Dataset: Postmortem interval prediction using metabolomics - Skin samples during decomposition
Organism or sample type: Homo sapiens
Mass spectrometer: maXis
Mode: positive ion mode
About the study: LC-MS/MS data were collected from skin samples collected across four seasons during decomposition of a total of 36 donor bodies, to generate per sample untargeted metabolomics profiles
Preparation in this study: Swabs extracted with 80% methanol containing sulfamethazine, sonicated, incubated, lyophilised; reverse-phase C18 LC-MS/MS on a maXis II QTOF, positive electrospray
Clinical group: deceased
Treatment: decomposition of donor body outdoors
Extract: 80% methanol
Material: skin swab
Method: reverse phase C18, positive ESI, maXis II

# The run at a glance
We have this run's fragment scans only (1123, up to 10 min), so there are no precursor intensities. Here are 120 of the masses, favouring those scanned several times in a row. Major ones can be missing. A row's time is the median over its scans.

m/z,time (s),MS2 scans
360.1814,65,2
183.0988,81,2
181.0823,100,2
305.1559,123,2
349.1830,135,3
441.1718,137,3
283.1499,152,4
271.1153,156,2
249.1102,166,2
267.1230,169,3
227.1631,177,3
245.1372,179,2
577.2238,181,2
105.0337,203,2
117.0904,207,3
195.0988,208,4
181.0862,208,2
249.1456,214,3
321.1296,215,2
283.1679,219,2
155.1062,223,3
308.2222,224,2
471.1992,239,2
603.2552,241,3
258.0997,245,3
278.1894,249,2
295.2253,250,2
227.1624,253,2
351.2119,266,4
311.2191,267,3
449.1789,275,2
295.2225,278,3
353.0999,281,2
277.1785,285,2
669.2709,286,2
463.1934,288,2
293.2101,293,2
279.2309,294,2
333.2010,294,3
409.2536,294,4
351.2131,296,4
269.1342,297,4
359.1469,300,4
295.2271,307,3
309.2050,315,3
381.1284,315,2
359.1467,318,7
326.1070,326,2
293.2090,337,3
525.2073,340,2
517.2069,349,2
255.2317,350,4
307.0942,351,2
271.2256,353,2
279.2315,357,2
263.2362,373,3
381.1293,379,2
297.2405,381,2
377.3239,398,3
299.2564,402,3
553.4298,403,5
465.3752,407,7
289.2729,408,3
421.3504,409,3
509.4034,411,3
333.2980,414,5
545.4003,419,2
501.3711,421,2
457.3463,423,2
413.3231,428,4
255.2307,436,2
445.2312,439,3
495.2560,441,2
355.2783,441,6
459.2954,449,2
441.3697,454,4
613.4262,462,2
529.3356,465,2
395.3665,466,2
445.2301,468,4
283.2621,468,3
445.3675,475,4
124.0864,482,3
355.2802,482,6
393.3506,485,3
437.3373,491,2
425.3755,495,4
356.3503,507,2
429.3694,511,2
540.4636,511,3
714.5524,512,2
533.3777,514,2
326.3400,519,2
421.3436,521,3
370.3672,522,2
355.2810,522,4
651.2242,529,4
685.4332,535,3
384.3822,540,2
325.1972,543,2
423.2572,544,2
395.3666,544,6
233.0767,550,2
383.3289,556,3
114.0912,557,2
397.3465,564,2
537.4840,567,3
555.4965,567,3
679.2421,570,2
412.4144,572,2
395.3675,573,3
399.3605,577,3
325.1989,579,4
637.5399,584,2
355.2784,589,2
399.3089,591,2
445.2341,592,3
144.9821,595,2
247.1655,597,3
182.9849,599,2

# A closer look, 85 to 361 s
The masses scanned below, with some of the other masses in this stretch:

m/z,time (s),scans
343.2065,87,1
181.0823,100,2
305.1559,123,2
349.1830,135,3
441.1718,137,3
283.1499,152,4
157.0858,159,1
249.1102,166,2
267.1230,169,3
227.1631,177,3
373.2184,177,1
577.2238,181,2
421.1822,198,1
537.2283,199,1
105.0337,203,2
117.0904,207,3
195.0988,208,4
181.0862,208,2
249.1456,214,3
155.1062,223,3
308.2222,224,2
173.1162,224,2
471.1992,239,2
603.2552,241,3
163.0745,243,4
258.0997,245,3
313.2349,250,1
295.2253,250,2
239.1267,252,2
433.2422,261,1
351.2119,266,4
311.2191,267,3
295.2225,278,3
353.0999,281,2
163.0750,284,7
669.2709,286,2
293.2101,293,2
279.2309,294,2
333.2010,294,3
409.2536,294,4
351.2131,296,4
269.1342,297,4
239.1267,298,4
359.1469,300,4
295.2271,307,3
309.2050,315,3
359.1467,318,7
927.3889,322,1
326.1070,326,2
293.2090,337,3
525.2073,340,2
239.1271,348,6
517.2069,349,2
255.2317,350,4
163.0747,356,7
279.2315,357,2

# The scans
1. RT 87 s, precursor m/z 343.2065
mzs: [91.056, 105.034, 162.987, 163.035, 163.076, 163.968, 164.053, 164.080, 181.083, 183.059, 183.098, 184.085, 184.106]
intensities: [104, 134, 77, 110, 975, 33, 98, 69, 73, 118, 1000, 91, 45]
Composition C16H32NaO6+; not identified further.
Annotated peaks: 91.056 C7H7+; 105.034 C7H5O+; 163.076 C10H11O2+; 181.083 C8H14NaO3+; 183.098 C8H16NaO3+

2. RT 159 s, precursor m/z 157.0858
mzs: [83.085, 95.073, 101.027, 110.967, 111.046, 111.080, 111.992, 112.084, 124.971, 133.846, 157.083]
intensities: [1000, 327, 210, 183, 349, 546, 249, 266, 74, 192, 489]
Composition C8H13O3+; not identified further.
Annotated peaks: 83.085 C6H11+ (loss of C2H2O3); 111.046 C6H7O2+ (loss of C2H6O); 111.080 C7H11O+ (loss of CH2O2)
Chance of each structure: 3,3-dimethyl-4-oxocyclopentane-1-carboxylic acid, CC1(C)CC(C(=O)O)CC1=O as [M+H]+: 11%; 3,4,5-trimethyl-2H-furan-3-carboxylic acid, CC1=C(C)C(C)(C(=O)O)CO1 as [M+H]+: 5%; 5,5-dimethyl-2-oxabicyclo[2.1.1]hexane-1-carboxylic acid, CC1(C)C2COC1(C(=O)O)C2 as [M+H]+: 4%; Suberic acid, O=C(O)CCCCCCC(=O)O as [M+H-H2O]+: 3%; something else: 77%

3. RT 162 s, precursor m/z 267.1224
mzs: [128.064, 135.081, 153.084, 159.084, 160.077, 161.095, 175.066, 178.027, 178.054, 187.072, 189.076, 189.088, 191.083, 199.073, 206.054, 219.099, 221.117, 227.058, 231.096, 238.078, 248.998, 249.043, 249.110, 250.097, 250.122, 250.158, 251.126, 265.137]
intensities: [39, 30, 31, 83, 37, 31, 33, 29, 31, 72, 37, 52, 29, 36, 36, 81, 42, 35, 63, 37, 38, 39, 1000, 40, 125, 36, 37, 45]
Likely formula C14H18O5 ([M+H]+, ion C14H19O5+).
Annotated peaks: 219.099 C13H15O3+ (loss of CH4O2); 221.117 C13H17O3+ (loss of CH2O2); 249.110 C14H17O4+ (loss of H2O)

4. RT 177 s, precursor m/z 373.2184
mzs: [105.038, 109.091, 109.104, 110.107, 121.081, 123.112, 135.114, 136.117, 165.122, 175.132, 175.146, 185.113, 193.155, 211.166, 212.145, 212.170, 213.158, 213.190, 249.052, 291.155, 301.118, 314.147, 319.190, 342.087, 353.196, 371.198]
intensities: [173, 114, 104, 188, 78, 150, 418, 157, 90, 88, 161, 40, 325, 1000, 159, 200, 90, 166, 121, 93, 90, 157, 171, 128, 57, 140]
Best ion formula, uncertain: C19H33O7+. Some main peaks are unassigned, so the spectrum may be mixed.

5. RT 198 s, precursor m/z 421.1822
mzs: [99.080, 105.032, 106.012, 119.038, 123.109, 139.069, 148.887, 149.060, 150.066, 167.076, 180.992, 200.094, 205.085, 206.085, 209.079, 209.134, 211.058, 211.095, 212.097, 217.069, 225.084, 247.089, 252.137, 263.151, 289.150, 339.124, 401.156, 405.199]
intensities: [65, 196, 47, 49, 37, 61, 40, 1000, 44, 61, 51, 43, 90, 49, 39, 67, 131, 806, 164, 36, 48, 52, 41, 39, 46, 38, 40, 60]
Composition C22H29O8+; not identified further. Class: Benzene and substituted derivatives.
Annotated peaks: 99.080 C6H11O+; 105.032 C7H5O+; 149.060 C9H9O2+; 205.085 C12H13O3+; 209.134 C16H17+; 211.058 C10H11O5+; 211.095 C11H15O4+

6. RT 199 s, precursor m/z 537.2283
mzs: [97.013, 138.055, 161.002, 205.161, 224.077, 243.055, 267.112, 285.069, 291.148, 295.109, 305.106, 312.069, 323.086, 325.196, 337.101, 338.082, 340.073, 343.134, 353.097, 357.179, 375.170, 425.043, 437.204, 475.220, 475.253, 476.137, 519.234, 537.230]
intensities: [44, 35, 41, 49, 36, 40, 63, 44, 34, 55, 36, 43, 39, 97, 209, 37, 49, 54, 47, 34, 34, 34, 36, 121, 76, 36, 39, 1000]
Likely formula C25H38O11 ([M+Na]+, ion C25H38NaO11+). This ion alone may not settle the call.
Annotated peaks: 205.161 C14H21O+; 305.106 C9H21O11+; 343.134 C14H24NaO8+; 537.230 C25H38NaO11+ (precursor)

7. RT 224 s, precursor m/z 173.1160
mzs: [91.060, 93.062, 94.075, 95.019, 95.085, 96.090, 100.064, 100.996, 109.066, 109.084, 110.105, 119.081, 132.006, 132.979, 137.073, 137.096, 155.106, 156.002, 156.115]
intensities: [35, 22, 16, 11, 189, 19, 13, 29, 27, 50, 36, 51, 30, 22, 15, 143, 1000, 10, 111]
Likely formula C9H16O3 ([M+H]+, ion C9H17O3+).
Annotated peaks: 95.085 C7H11+ (loss of C2H6O3); 137.096 C9H13O+ (loss of 2 H2O); 155.106 C9H15O2+ (loss of H2O)
Chance of each structure for C9H16O3 [M+H]+: 4-oxononanoic acid, CCCCCC(=O)CCC(=O)O: 20%; 6-(2-hydroxybutyl)oxan-2-one, CCC(O)CC1CCCC(=O)O1: 6%; something else: 74%

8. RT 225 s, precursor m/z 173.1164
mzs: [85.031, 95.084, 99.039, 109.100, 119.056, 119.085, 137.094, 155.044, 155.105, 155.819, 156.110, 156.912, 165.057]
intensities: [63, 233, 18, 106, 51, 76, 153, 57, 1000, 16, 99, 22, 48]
Likely formula C9H16O3 ([M+H]+, ion C9H17O3+).
Annotated peaks: 95.084 C7H11+ (loss of C2H6O3); 109.100 C8H13+ (loss of CH2O2 + H2O); 119.085 C9H11+ (loss of 3 H2O); 155.105 C9H15O2+ (loss of H2O)
Chance of each structure for C9H16O3 [M+H]+: 4-oxononanoic acid, CCCCCC(=O)CCC(=O)O: 20%; 6-(2-hydroxybutyl)oxan-2-one, CCC(O)CC1CCCC(=O)O1: 6%; something else: 74%

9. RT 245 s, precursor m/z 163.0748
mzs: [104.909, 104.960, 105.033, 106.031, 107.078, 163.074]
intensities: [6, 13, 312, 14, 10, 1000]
Composition C10H11O2+; not identified further. May be an in-source fragment.
Annotated peaks: 105.033 C7H5O+ (loss of C3H6O); 163.074 C10H11O2+ (precursor)

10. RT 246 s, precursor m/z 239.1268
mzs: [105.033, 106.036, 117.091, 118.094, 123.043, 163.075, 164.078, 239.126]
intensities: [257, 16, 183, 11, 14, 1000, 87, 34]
Likely formula C13H18O4 ([M+H]+, ion C13H19O4+). Class: Benzene and substituted derivatives.
Annotated peaks: 105.033 C7H5O+; 117.091 C6H13O2+; 163.075 C10H11O2+ (loss of C3H8O2); 239.126 C13H19O4+ (precursor)

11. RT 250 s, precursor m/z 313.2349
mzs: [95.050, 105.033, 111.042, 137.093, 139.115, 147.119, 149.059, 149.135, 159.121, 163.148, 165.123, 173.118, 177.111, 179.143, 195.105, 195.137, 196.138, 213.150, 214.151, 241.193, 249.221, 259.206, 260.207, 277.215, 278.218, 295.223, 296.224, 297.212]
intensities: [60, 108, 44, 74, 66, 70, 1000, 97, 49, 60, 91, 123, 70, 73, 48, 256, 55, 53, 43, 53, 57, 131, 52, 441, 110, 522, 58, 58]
Composition C18H33O4+; not identified further.
Annotated peaks: 95.050 C6H7O+; 105.033 C7H5O+; 149.059 C9H9O2+; 163.148 C12H19+; 173.118 C9H17O3+; 179.143 C12H19O+; 195.137 C12H19O2+; 213.150 C12H21O3+; 241.193 C18H25+; 249.221 C17H29O+ (loss of CH2O2 + H2O); 259.206 C18H27O+ (loss of 3 H2O); 277.215 C18H29O2+ (loss of 2 H2O)

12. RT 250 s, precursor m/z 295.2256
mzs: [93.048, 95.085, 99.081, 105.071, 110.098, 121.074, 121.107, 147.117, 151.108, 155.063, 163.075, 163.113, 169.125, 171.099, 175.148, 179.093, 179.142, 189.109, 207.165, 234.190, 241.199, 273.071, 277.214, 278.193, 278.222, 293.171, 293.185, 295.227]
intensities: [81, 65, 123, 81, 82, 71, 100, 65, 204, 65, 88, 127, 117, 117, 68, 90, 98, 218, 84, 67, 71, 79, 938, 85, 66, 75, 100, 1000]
Composition C18H31O3+; not identified further. Class: Fatty Acyls.
Annotated peaks: 95.085 C7H11+; 99.081 C6H11O+; 105.071 C8H9+; 147.117 C11H15+; 163.113 C11H15O+; 175.148 C13H19+; 179.142 C12H19O+; 277.214 C18H29O2+ (loss of H2O); 295.227 C18H31O3+ (precursor)

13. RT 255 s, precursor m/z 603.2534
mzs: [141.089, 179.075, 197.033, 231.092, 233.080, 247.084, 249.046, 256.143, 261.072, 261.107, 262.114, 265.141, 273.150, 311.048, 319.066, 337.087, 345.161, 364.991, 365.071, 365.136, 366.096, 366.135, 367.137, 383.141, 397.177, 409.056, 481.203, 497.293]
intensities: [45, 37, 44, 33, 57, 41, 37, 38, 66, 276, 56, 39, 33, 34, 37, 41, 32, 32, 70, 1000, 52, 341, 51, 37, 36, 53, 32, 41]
No confident formula. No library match.

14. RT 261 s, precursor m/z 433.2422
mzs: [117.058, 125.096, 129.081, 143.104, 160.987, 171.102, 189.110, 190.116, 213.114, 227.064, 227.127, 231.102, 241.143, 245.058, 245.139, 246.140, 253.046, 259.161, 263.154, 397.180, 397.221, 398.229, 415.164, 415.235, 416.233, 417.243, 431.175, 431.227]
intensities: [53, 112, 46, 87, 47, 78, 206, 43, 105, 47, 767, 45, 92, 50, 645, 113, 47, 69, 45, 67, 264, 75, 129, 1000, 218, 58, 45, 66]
Best ion formula, uncertain: C21H37O9+.
Annotated peaks: 125.096 C8H13O+; 171.102 C9H15O3+; 213.114 C11H17O4+; 227.127 C12H19O4+; 231.102 C14H15O3+; 241.143 C13H21O4+; 245.139 C12H21O5+; 397.221 C21H33O7+ (loss of 2 H2O); 415.235 C21H35O8+ (loss of H2O)

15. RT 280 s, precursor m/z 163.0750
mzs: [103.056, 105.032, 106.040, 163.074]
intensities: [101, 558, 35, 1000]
Composition C10H11O2+; not identified further.
Annotated peaks: 105.032 C7H5O+ (loss of C3H6O); 163.074 C10H11O2+ (precursor)
Chance of each structure for C10H10O2 [M+H]+: Benzoylacetone, CC(=O)CC(=O)c1ccccc1: 24%; something else: 76%

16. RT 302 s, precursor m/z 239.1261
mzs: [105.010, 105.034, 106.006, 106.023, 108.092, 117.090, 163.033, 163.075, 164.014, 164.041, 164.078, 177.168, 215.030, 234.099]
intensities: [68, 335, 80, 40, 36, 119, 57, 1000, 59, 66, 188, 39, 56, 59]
Likely formula C13H18O4 ([M+H]+, ion C13H19O4+). Class: Benzene and substituted derivatives.
Annotated peaks: 105.034 C7H5O+; 117.090 C6H13O2+; 163.075 C10H11O2+ (loss of C3H8O2)

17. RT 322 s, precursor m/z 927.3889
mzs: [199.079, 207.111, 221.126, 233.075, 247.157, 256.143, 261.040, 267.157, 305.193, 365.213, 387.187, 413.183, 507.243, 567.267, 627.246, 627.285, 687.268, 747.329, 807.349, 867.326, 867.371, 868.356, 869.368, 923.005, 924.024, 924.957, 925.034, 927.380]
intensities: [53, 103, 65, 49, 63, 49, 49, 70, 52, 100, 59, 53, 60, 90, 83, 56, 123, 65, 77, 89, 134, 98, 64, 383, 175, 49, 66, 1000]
Precursor loses C2H4O2 to 867.371, C6H12O6 to 747.329. No confident formula. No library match.

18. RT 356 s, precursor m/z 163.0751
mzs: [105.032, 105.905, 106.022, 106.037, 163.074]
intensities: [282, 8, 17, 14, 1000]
Composition C10H11O2+; not identified further. May be an in-source fragment.
Annotated peaks: 105.032 C7H5O+ (loss of C3H6O); 163.074 C10H11O2+ (precursor)

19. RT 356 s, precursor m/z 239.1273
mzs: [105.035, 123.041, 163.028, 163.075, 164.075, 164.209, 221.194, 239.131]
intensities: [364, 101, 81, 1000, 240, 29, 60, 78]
Likely formula C13H18O4 ([M+H]+, ion C13H19O4+). Class: Benzene and substituted derivatives.
Annotated peaks: 105.035 C7H5O+; 163.075 C10H11O2+ (loss of C3H8O2); 239.131 C13H19O4+ (precursor)

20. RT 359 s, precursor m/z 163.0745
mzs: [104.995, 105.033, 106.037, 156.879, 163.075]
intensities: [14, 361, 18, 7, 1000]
Composition C10H11O2+; not identified further. May be an in-source fragment.
Annotated peaks: 105.033 C7H5O+ (loss of C3H6O); 163.075 C10H11O2+ (precursor)

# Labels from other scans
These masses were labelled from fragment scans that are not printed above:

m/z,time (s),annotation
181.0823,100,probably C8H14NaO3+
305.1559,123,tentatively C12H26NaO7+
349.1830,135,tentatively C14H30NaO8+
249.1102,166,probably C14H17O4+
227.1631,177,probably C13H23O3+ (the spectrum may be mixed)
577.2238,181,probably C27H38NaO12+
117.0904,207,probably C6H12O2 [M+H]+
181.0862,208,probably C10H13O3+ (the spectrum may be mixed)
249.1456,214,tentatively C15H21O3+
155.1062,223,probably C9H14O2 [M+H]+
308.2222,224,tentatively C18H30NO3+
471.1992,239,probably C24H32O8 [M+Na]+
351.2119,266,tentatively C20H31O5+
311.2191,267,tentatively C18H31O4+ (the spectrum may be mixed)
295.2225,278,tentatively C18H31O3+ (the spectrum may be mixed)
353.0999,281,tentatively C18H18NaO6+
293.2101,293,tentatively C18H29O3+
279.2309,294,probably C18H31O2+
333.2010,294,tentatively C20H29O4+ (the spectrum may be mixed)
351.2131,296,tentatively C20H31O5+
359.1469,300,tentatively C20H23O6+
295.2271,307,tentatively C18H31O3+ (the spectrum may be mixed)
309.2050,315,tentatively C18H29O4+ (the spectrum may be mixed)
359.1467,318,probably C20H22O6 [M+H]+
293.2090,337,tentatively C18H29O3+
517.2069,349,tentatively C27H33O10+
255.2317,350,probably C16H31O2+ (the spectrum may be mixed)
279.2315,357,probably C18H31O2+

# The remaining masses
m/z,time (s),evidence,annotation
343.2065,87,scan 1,C16H32NaO6+
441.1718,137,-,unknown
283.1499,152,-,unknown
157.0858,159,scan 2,C8H13O3+
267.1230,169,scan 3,probably C14H18O5 [M+H]+
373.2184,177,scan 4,tentatively C19H33O7+ (the spectrum may be mixed)
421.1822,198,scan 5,C22H29O8+
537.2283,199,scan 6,probably C25H38O11 [M+Na]+
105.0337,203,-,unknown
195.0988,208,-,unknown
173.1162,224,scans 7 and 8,probably C9H16O3 [M+H]+
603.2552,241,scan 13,unknown
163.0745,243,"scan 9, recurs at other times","C10H11O2+ (perhaps background, or a peak's tail)"
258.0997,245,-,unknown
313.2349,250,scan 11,C18H33O4+
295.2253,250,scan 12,C18H31O3+
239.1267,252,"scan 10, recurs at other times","probably C13H18O4 [M+H]+ (perhaps background, or a peak's tail)"
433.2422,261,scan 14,tentatively C21H37O9+
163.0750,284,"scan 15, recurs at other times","C10H11O2+ (perhaps background, or a peak's tail)"
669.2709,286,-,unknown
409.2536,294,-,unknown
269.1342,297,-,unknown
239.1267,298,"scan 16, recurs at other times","probably C13H18O4 [M+H]+ (perhaps background, or a peak's tail)"
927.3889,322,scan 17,unknown
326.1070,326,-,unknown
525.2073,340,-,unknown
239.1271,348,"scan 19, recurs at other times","probably C13H18O4 [M+H]+ (perhaps background, or a peak's tail)"
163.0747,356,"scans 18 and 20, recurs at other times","C10H11O2+ (perhaps background, or a peak's tail)"